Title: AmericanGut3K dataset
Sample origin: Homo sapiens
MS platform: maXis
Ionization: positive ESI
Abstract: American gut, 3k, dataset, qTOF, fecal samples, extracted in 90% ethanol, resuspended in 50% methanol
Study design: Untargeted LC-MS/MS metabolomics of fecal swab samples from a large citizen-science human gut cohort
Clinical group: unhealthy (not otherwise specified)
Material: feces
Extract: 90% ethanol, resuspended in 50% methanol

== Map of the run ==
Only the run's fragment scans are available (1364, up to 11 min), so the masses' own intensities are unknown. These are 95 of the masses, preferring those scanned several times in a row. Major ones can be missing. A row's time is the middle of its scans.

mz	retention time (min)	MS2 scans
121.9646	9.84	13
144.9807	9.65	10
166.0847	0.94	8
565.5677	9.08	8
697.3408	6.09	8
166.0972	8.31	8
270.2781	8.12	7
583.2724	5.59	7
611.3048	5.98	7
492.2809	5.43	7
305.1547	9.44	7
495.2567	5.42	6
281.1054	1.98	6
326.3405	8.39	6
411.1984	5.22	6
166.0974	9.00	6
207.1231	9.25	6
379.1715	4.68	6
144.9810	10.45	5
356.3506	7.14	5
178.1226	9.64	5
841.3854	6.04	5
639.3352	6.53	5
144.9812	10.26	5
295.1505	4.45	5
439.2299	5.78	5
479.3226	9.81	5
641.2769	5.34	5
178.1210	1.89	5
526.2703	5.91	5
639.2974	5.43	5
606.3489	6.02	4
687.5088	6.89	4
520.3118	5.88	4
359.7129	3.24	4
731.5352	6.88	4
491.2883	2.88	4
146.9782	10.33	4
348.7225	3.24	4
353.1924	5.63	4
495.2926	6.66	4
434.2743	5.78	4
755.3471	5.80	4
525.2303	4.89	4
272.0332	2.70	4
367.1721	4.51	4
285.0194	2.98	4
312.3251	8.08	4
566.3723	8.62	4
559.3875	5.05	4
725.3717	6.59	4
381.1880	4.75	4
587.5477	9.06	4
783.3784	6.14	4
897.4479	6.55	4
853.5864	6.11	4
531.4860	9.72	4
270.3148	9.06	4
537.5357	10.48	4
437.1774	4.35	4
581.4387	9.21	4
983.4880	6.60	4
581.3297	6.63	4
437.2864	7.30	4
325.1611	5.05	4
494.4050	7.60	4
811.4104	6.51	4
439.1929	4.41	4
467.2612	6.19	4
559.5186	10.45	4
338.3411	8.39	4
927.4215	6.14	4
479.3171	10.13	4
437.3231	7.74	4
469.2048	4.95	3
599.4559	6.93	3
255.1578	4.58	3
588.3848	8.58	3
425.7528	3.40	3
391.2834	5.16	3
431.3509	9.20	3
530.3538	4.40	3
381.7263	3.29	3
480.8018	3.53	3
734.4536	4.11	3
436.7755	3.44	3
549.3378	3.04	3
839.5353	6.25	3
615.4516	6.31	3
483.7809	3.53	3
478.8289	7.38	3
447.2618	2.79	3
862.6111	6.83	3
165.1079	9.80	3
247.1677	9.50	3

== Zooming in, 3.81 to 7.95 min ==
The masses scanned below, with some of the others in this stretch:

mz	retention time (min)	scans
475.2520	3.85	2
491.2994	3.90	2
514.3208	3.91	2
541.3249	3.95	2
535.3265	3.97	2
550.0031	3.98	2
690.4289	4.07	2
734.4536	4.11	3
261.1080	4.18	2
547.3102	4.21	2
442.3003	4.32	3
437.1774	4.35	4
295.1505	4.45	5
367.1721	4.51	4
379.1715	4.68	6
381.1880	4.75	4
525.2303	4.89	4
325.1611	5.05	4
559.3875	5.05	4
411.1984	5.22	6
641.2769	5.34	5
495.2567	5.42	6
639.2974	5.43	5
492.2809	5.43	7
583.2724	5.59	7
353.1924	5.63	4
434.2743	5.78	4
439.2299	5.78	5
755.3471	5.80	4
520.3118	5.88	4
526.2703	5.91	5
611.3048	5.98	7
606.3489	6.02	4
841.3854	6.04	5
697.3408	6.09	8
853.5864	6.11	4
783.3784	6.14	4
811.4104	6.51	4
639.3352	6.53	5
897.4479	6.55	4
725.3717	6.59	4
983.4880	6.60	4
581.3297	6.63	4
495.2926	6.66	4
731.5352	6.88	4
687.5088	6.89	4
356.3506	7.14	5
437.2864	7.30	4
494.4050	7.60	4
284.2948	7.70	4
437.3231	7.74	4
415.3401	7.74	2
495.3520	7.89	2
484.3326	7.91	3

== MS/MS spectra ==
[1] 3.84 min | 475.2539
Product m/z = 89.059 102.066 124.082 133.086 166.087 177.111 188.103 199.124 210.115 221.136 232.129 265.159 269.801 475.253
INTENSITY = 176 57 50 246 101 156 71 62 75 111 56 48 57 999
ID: Fragments with one fitting formula: 166.087 C9H12NO2+, 89.059 C4H9O2+.

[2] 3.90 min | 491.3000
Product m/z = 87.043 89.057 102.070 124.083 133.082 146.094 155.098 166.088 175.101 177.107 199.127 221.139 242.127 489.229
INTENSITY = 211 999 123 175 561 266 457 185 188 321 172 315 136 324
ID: Tentative composition C28H43O7+. A better scan would help confirm this. Some main peaks are unassigned, so the spectrum may be mixed.

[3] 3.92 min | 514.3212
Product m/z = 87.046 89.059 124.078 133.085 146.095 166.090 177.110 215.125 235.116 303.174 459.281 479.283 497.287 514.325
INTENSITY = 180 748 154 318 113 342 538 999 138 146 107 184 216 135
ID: Tentative composition C23H48NO11+. A better scan would help confirm this. Some main peaks are unassigned, so the spectrum may be mixed.

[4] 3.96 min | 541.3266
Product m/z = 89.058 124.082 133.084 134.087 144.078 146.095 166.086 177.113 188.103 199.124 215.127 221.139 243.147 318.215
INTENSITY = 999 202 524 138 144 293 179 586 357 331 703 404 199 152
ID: Fragments with one fitting formula: 146.095 C10H12N+.

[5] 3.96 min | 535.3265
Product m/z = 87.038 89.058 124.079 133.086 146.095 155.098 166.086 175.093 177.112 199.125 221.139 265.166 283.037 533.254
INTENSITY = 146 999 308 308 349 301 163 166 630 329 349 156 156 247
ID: Tentative composition C30H47O8+. A better scan would help confirm this.

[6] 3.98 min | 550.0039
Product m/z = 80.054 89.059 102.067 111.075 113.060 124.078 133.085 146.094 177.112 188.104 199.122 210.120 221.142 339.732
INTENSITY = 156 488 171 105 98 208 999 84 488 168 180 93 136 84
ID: Fragments with one fitting formula: 113.060 C6H9O2+, 89.059 C4H9O2+.

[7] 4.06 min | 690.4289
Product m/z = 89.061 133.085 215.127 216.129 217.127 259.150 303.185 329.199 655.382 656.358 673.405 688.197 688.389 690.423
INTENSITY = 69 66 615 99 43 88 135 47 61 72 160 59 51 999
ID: Likely formula C31H60O15 ([M+NH4]+, ion C31H64NO15+). A better scan would help confirm this.
Ranked candidates for C31H60O15 [M+NH4]+: 0.16 O=C(O)CCCCCCCC(=O)OCCOCCOCCOCCOCCOCCOCCOCCOCCOCCOCCO (in silico); 0.84 something else
Peak formulas, by exact mass: 133.085 C6H13O3+; 215.127 C11H19O4+; 690.423 C31H64NO15+ precursor

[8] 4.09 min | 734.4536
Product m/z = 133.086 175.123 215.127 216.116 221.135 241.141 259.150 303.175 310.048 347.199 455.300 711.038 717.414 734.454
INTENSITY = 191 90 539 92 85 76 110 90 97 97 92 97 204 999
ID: The ion is C33H68NO16+. A better scan would help confirm this.

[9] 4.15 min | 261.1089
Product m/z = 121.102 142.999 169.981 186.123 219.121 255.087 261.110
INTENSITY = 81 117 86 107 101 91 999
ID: The ion is C13H18NaO4+. This ion alone may not settle the call.

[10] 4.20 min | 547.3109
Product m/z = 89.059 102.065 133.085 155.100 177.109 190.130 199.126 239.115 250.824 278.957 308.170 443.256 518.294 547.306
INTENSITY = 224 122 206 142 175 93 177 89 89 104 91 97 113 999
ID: Tentative composition C27H47O11+. A better scan would help confirm this.

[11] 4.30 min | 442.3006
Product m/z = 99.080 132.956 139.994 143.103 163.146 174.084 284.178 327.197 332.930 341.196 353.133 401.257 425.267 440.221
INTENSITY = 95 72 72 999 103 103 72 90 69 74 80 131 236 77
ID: The ion is C20H44NO9+. A better scan would help confirm this. Some main peaks are unassigned, so the spectrum may be mixed.

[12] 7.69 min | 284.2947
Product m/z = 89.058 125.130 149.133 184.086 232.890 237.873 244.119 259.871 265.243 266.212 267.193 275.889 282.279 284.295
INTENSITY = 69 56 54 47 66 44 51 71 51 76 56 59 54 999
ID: Tentative composition C18H38NO+.

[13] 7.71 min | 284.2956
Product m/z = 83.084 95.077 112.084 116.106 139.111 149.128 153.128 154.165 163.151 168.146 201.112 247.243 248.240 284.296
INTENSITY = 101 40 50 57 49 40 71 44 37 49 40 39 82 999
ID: Tentative composition C18H38NO+.

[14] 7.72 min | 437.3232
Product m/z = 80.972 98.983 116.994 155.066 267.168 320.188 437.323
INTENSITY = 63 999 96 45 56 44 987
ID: Tentative composition C24H46NaO5+. This ion alone may not settle the call.

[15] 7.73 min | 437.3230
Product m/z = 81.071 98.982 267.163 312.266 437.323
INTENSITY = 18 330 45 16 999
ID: Tentative composition C24H46NaO5+. This ion alone may not settle the call.

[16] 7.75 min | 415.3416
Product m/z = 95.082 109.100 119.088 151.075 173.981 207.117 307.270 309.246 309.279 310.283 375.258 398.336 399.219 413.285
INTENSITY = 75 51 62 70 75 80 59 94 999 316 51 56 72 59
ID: Tentatively 2-[2-(2-hydroxyethoxy)ethoxy]ethyl (Z)-octadec-9-enoate, CCCCCCCCC=CCCCCCCCC(=O)OCCOCCOCCO or a related isomer (C24H46O5, [M+H]+). Likely class: Fatty Acyls. A better scan would help confirm this.
Peak formulas, by exact mass: 109.100 C8H13+; 151.075 C9H11O2+; 309.279 C20H37O2+

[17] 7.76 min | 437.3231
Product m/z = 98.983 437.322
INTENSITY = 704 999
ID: Elutes with scan 16, and together they fit one molecule, C24H46O5, as [M+H]+ there and [M+Na]+ here. So this ion is probably C24H46NaO5+.

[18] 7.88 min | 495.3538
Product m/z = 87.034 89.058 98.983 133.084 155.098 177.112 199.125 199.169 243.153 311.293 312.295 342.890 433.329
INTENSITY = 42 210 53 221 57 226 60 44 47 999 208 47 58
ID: Tentative composition C24H52N2O6P+. A better scan would help confirm this.
Peak formulas, by exact mass: 98.983 H4O4P+; 199.169 C12H23O2+; 311.293 C20H39O2+

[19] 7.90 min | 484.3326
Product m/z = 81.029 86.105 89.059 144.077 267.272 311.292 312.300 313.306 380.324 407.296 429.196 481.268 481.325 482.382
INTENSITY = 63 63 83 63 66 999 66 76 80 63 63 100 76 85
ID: Fragments with one fitting formula: 89.059 C4H9O2+.

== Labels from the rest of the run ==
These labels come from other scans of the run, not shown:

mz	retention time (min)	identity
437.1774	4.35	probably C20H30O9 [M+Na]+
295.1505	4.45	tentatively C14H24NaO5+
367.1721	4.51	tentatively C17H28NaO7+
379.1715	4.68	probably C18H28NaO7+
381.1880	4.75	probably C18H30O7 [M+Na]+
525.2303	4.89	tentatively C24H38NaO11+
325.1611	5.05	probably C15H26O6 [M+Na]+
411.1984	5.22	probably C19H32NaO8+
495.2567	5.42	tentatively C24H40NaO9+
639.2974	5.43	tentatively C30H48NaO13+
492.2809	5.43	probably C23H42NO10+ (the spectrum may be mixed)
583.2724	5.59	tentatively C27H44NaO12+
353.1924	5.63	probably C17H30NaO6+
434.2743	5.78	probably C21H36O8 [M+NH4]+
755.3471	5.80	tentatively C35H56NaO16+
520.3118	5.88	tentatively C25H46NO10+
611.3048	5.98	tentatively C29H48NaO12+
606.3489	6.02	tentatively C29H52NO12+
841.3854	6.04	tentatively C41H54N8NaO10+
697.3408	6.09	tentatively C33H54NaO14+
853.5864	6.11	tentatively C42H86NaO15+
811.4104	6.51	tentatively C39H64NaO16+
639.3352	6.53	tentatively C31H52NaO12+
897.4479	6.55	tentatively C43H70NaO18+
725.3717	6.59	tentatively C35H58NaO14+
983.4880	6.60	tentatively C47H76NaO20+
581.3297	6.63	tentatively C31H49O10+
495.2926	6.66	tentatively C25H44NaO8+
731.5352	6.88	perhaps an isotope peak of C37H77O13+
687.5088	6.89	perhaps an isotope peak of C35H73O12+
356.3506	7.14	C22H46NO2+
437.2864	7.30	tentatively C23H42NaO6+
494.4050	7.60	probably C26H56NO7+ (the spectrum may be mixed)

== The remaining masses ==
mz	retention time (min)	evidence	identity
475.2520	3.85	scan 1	not assigned
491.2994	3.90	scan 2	tentatively C28H43O7+ (the spectrum may be mixed), in a PEG-type series, so probably a contaminant
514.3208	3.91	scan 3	tentatively C23H48NO11+ (the spectrum may be mixed)
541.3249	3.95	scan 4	not assigned
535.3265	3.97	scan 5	tentatively C30H47O8+, in a PEG-type series, so probably a contaminant
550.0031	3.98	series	probably an ethoxylated polymer, in a series with steps of C2H4O
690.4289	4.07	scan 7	probably C31H60O15 [M+NH4]+
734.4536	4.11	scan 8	probably C33H68NO16+
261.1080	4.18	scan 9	probably C13H18NaO4+
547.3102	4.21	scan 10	tentatively C27H47O11+
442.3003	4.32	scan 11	probably C20H44NO9+ (the spectrum may be mixed), in a PEG-type series, so probably a contaminant
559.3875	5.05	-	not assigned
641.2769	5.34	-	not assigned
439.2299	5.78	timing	probably [M+Na]+ of the molecule that gives 434.2743 (C21H36O8)
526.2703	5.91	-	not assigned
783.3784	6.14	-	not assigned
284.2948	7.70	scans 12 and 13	tentatively C18H38NO+
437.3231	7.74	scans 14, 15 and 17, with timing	probably [M+Na]+ of the molecule that gives 415.3401 (C24H46O5), usually a lab contaminant
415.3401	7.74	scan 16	tentatively 2-[2-(2-hydroxyethoxy)ethoxy]ethyl (Z)-octadec-9-enoate or an isomer, C24H46O5 [M+H]+, usually a lab contaminant
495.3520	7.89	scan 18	tentatively C24H52N2O6P+
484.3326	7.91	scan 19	not assigned

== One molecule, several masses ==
- At 5.78 min, 2 masses probably come from one molecule, C21H36O8: 434.2743 [M+NH4]+ and 439.2299 [M+Na]+.
- At 7.74 min, 2 masses probably come from one molecule, tentatively 2-[2-(2-hydroxyethoxy)ethoxy]ethyl (Z)-octadec-9-enoate or an isomer (C24H46O5), usually a lab contaminant: 415.3401 [M+H]+ and 437.3231 [M+Na]+.